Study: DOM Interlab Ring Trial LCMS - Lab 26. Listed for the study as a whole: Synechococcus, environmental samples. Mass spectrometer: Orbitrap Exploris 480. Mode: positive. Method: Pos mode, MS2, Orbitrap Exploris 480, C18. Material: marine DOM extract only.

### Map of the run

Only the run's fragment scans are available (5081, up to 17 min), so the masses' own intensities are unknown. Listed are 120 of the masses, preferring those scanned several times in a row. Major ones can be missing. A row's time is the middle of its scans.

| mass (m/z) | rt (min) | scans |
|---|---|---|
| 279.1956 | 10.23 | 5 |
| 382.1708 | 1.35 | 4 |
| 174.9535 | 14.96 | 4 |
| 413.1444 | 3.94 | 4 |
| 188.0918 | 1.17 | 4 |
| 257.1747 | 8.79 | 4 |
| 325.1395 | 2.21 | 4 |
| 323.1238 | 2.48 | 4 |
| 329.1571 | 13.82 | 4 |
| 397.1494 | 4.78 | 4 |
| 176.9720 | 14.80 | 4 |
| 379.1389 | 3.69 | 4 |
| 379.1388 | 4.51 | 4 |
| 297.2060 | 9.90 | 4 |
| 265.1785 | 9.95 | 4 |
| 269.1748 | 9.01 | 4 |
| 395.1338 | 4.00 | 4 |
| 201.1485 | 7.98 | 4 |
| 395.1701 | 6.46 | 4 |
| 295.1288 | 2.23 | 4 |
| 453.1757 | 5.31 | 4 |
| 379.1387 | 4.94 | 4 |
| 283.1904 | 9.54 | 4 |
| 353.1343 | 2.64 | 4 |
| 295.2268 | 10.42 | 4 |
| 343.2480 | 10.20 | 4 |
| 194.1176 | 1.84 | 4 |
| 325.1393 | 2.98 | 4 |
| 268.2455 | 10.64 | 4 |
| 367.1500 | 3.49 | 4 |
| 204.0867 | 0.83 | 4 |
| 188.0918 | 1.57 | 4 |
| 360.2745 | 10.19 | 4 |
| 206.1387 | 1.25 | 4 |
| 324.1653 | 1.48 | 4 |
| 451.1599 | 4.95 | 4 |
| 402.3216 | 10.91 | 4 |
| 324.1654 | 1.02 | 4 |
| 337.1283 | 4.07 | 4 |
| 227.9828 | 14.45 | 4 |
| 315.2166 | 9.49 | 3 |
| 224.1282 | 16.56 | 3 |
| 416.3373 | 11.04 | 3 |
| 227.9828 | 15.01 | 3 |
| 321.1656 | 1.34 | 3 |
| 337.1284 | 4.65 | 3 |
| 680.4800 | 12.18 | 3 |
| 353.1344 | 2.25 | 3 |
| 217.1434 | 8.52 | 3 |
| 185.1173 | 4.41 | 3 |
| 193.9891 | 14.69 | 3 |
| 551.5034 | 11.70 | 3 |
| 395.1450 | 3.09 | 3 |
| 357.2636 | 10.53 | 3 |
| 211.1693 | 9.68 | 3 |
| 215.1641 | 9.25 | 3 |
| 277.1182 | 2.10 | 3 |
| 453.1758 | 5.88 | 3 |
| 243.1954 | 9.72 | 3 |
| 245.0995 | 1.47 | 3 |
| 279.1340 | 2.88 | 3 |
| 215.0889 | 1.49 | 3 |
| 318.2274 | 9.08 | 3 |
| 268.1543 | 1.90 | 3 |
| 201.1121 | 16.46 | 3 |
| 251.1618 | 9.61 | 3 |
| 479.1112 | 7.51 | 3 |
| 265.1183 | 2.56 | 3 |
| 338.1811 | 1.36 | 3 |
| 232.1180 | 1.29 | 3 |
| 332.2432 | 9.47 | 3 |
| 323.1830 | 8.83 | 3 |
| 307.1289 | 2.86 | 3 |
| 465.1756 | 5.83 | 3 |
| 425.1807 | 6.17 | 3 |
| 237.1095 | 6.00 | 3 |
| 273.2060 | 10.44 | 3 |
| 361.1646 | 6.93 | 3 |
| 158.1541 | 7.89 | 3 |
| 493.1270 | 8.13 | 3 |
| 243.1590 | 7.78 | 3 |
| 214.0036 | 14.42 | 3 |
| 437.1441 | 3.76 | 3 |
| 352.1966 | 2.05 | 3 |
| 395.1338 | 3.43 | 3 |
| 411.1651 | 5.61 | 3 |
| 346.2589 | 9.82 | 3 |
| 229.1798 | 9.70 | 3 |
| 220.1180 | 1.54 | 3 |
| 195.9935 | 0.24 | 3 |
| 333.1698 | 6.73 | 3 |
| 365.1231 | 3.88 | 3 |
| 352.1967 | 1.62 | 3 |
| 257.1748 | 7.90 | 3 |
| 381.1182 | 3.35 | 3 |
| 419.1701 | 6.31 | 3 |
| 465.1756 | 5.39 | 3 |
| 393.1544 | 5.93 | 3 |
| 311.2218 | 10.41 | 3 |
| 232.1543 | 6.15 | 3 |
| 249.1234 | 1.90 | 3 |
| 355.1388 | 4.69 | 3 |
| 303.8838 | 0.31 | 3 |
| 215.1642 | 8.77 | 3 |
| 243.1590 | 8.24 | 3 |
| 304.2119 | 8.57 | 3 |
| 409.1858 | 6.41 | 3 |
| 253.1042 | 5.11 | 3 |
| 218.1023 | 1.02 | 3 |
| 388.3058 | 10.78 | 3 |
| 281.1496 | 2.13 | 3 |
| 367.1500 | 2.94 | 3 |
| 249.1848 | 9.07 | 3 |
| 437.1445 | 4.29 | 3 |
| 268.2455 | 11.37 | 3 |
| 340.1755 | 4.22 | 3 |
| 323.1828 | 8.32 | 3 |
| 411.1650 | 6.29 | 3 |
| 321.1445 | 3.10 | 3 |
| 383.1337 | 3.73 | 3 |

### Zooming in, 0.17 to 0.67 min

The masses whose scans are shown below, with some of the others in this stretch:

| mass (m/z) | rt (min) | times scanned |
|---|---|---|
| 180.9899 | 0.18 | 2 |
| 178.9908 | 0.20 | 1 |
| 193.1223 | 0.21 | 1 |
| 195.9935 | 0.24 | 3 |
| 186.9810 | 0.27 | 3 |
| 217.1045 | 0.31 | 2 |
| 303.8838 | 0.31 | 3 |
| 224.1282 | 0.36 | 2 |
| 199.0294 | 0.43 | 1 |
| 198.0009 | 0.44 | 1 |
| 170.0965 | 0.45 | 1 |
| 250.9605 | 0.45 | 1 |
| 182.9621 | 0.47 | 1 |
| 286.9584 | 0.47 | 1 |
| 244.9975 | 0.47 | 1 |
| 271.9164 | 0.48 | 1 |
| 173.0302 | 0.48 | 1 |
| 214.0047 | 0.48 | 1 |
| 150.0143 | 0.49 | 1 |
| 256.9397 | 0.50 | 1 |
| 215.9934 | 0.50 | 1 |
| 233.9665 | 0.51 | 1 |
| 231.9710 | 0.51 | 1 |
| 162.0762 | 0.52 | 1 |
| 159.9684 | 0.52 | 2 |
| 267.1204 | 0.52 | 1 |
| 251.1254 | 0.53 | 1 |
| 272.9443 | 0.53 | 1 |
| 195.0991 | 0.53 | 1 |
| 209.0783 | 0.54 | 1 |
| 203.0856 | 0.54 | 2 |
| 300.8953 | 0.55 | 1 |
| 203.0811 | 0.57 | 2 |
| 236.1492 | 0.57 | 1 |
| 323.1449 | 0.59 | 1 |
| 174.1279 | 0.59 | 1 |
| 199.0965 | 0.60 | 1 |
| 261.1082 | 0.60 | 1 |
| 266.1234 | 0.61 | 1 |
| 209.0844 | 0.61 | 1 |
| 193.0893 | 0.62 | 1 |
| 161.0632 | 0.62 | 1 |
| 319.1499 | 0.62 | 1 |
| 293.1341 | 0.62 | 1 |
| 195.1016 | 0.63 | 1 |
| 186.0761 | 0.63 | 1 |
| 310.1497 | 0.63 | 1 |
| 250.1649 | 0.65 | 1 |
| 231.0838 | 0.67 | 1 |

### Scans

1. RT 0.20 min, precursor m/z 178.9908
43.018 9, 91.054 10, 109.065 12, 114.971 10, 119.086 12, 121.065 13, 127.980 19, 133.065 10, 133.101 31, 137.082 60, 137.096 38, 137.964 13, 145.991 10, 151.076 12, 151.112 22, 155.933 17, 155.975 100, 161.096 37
No confident match or formula.

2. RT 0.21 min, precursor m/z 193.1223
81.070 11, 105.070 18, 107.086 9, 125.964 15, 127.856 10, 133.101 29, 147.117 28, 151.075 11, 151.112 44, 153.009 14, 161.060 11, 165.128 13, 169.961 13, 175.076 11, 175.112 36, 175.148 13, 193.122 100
Losses from the precursor: H2O to 175.112, C2H2O to 151.112, CH2O2 to 147.117, C2H4O2 to 133.101. Tentative formulas, best first: C12H17O2+ 0.94. Under C12H17O2+: fragment formulas: 175.112 C12H15O+, 165.128 C11H17O+, 151.112 C10H15O+, 151.075 C9H11O2+, 147.117 C11H15+, 133.101 C10H13+, 107.086 C8H11+, 105.070 C8H9+, 81.070 C6H9+.

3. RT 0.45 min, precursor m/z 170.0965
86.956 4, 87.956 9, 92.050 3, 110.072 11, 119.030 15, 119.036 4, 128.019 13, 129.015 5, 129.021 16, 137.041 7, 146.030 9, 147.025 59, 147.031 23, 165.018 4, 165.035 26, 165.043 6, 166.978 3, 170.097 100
Small ions: 92.050 C6H6N+.

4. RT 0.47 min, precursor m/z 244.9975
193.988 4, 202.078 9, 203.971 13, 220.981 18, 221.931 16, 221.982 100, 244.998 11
Likely inorganic or metal-containing ion.

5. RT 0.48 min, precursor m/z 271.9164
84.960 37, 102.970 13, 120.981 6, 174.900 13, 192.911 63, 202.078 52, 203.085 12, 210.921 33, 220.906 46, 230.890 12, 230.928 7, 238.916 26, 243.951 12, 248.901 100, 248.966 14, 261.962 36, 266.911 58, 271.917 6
Likely inorganic or metal-containing ion.

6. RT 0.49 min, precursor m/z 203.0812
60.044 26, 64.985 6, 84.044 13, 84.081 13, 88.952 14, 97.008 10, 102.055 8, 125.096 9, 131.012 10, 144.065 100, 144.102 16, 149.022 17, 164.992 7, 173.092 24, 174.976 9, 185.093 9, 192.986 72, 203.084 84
Small ions: 125.096 C8H13O+, 84.044 C4H6NO+.

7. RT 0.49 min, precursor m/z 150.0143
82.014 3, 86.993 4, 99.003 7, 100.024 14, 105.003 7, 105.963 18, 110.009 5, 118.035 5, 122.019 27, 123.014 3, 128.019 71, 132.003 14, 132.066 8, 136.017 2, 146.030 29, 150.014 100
Losses from the precursor: H2O to 132.003, CO to 122.019.

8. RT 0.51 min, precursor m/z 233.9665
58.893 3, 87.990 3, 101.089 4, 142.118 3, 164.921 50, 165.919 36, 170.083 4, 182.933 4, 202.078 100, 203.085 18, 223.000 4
Likely inorganic or metal-containing ion. This scan alone may not settle the call.

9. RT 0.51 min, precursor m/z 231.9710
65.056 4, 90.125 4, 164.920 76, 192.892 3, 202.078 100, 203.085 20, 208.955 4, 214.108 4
Likely inorganic or metal-containing ion. This scan alone may not settle the call.

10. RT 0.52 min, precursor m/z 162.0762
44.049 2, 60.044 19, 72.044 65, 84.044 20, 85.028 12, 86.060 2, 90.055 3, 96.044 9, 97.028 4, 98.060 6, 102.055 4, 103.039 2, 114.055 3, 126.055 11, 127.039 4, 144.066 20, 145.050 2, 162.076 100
Tentatively 2-amino-3,4,5,6-tetrahydroxyhexanal, NC(C=O)C(O)C(O)C(O)CO or a related isomer (C6H13NO5, [M+H-H2O]+). Class: Organooxygen compounds.
Peaks: 60.044 = C2H6NO+ (loss of C4H6O3); 72.044 = C3H6NO+ (loss of C3H6O3); 84.044 = C4H6NO+ (loss of C2H6O3); 85.028 = C4H5O2+ (loss of C2H7NO2); 90.055 = C3H8NO2+ (loss of C3H4O2); 96.044 = C5H6NO+; 97.028 = C5H5O2+; 98.060 = C5H8NO+ (loss of CH2O2 + H2O); 102.055 = C4H8NO2+ (loss of C2H4O2); 114.055 = C5H8NO2+ (loss of CH4O2); 126.055 = C6H8NO2+ (loss of 2 H2O); 127.039 = C6H7O3+ (loss of H2O + NH3); 144.066 = C6H10NO3+ (loss of H2O); 162.076 = C6H12NO4+ precursor

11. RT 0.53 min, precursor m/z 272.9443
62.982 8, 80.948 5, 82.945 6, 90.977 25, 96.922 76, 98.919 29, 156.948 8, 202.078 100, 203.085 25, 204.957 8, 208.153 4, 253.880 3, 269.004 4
Likely inorganic or metal-containing ion.

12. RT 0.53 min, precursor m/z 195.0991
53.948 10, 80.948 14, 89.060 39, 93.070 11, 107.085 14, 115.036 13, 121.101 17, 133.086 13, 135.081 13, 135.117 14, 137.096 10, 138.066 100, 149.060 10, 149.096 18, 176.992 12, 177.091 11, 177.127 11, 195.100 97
Ion formula probably C9H16NaO3+. This spectrum alone may not be enough to confirm it.

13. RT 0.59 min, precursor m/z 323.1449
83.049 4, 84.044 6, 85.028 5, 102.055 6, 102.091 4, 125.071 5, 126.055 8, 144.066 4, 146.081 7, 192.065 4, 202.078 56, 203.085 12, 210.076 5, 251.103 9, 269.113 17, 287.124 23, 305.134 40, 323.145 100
Ion formula probably C12H23N2O8+.
Peaks: 83.049 = C5H7O+; 84.044 = C4H6NO+; 85.028 = C4H5O2+; 102.055 = C4H8NO2+; 102.091 = C5H12NO+; 125.071 = C6H9N2O+ (loss of C6H14O7); 126.055 = C6H8NO2+ (loss of C6H15NO6); 144.066 = C6H10NO3+ (loss of C6H13NO5); 146.081 = C6H12NO3+ (loss of C6H11NO5); 192.065 = C10H10NO3+; 210.076 = C10H12NO4+; 251.103 = C12H15N2O4+; 269.113 = C12H17N2O5+ (loss of 3 H2O); 287.124 = C12H19N2O6+ (loss of 2 H2O); 305.134 = C12H21N2O7+ (loss of H2O); 323.145 = C12H23N2O8+ precursor

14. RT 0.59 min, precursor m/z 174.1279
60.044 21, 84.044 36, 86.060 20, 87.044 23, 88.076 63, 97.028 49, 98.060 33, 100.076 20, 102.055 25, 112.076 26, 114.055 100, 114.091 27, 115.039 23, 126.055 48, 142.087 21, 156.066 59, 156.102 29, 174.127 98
Ion formula probably C12H16N+.

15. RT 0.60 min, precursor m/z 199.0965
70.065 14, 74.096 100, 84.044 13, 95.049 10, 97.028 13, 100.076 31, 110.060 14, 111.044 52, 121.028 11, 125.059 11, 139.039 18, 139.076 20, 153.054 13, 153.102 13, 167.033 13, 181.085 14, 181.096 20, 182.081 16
Losses from the precursor: H2O to 181.085, C2H6O to 153.054, C2H4O2 to 139.076. Small ions: 153.054 C8H9O3+, 139.076 C8H11O2+, 139.039 C7H7O3+, 125.059 C7H9O2+, 111.044 C6H7O2+, 97.028 C5H5O2+, 95.049 C6H7O+, 70.065 C4H8N+.

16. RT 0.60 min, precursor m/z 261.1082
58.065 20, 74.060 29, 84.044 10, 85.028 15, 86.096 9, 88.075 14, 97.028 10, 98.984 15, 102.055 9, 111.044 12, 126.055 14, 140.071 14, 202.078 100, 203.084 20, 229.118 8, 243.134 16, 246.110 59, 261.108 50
Small ions: 140.071 C7H10NO2+, 126.055 C6H8NO2+, 111.044 C6H7O2+, 102.055 C4H8NO2+, 97.028 C5H5O2+, 88.075 C4H10NO+, 86.096 C5H12N+, 85.028 C4H5O2+, 84.044 C4H6NO+, 74.060 C3H8NO+, 58.065 C3H8N+.

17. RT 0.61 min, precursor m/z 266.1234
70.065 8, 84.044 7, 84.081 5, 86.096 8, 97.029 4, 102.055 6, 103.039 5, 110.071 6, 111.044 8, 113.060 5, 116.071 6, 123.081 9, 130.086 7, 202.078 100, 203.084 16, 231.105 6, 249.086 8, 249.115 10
Small ions: 130.086 C6H12NO2+, 116.071 C5H10NO2+, 110.071 C5H8N3+, 103.039 C4H7O3+, 102.055 C4H8NO2+, 86.096 C5H12N+, 84.081 C5H10N+, 84.044 C4H6NO+, 70.065 C4H8N+.

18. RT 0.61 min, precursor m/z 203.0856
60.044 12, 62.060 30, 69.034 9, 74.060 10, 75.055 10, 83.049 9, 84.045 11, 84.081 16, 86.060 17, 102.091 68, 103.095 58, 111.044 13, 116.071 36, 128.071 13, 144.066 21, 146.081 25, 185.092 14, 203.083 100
Small ions: 128.071 C6H10NO2+, 116.071 C5H10NO2+, 111.044 C6H7O2+, 102.091 C5H12NO+, 86.060 C4H8NO+, 84.081 C5H10N+, 84.045 C4H6NO+, 83.049 C5H7O+, 75.055 C2H7N2O+, 74.060 C3H8NO+, 69.034 C4H5O+, 62.060 C2H8NO+, 60.044 C2H6NO+. Commonly read as 84.081 (lysine or pipecolate immonium), 84.045 (glutamate or glutamine fragment), though other structures fit.

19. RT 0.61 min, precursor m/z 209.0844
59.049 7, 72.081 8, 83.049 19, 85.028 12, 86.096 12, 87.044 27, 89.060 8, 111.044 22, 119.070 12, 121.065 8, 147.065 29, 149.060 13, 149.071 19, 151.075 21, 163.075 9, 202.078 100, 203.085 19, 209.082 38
Small ions: 147.065 C6H11O4+, 119.070 C5H11O3+, 89.060 C4H9O2+, 87.044 C4H7O2+, 59.049 C3H7O+.

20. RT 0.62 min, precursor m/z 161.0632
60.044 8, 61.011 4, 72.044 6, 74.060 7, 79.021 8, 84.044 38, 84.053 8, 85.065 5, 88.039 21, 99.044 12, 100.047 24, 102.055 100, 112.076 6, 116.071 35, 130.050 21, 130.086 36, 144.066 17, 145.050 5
Ion formula probably C7H13O2S+. This spectrum alone may not be enough to confirm it. Some main peaks are unassigned, so the spectrum may be mixed.

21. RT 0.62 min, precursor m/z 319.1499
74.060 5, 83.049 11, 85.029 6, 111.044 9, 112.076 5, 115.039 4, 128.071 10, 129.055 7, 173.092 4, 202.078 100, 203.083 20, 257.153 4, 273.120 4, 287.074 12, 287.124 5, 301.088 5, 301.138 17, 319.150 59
Losses from the precursor: H2O to 301.138. Small ions: 129.055 C6H9O3+, 128.071 C6H10NO2+, 111.044 C6H7O2+, 85.029 C4H5O2+, 83.049 C5H7O+.

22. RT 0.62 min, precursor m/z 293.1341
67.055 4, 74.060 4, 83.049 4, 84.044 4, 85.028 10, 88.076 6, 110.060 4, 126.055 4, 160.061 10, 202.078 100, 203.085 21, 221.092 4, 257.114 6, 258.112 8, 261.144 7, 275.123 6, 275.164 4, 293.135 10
Small ions: 160.061 C6H10NO4+, 88.076 C4H10NO+, 85.028 C4H5O2+.

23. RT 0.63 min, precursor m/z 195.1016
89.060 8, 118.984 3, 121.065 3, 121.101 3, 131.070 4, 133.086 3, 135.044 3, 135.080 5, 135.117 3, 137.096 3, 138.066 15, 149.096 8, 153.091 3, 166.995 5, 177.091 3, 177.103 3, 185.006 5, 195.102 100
C11H15O3+; most likely C11H14O3 as [M+H]+. No structure assigned.
Peaks: 121.065 = C8H9O+ (loss of C3H6O2); 121.101 = C9H13+ (loss of C2H2O3); 131.070 = C6H11O3+ (loss of C5H4); 135.044 = C8H7O2+ (loss of C3H8O); 135.080 = C9H11O+ (loss of C2H4O2); 137.096 = C9H13O+ (loss of C2H2O2); 149.096 = C10H13O+ (loss of CH2O2); 153.091 = C9H13O2+ (loss of C2H2O); 177.091 = C11H13O2+ (loss of H2O); 195.102 = C11H15O3+ precursor

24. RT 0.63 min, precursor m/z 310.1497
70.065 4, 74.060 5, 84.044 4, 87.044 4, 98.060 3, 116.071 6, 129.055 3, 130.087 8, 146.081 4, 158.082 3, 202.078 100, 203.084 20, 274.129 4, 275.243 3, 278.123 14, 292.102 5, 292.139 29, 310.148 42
Ion formula probably C12H24NO8+. This spectrum alone may not be enough to confirm it.

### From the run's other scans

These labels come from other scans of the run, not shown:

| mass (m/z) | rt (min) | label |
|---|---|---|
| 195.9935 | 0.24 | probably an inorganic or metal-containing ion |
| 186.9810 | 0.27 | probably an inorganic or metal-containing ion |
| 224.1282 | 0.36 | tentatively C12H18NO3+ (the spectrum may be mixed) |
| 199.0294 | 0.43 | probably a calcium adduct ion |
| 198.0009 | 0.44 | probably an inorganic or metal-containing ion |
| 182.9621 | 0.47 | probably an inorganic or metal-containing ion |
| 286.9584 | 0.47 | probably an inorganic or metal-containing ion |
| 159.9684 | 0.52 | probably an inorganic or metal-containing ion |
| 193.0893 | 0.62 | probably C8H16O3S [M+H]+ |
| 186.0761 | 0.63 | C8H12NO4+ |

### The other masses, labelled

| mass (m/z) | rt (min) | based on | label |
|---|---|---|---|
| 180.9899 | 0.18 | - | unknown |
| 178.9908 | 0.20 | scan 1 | unknown |
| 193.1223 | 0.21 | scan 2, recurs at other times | unknown (perhaps background, or a peak's tail) |
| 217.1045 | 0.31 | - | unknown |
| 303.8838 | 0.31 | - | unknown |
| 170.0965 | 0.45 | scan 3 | unknown |
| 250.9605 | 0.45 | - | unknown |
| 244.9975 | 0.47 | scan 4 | probably an inorganic or metal-containing ion |
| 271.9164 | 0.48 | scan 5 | probably an inorganic or metal-containing ion |
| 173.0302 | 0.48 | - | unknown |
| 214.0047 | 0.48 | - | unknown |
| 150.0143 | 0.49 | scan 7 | unknown |
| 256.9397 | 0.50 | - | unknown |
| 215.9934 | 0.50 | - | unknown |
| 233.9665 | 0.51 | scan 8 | probably an inorganic or metal-containing ion |
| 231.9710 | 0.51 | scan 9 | probably an inorganic or metal-containing ion |
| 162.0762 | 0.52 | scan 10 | tentatively 2-amino-3,4,5,6-tetrahydroxyhexanal or an isomer, C6H13NO5 [M+H-H2O]+ |
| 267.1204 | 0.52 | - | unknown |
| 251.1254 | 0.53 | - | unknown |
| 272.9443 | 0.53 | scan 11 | probably an inorganic or metal-containing ion |
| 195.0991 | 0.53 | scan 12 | tentatively C9H16NaO3+ |
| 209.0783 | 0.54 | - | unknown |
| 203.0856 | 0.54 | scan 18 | unknown |
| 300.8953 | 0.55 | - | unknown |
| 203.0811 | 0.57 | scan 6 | unknown |
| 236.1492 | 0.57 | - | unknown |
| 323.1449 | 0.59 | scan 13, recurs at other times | tentatively C12H23N2O8+ (perhaps background, or a peak's tail) |
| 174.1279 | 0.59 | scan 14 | tentatively C12H16N+ |
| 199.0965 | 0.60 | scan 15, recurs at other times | unknown (perhaps background, or a peak's tail) |
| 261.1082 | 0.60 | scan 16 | unknown |
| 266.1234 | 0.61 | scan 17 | unknown |
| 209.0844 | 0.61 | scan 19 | unknown |
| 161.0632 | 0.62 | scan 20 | tentatively C7H13O2S+ (the spectrum may be mixed) |
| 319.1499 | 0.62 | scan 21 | unknown |
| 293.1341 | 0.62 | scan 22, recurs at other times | unknown (perhaps background, or a peak's tail) |
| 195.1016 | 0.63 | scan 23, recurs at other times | probably C11H14O3 [M+H]+ (perhaps background, or a peak's tail) |
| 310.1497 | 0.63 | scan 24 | tentatively C12H24NO8+ |
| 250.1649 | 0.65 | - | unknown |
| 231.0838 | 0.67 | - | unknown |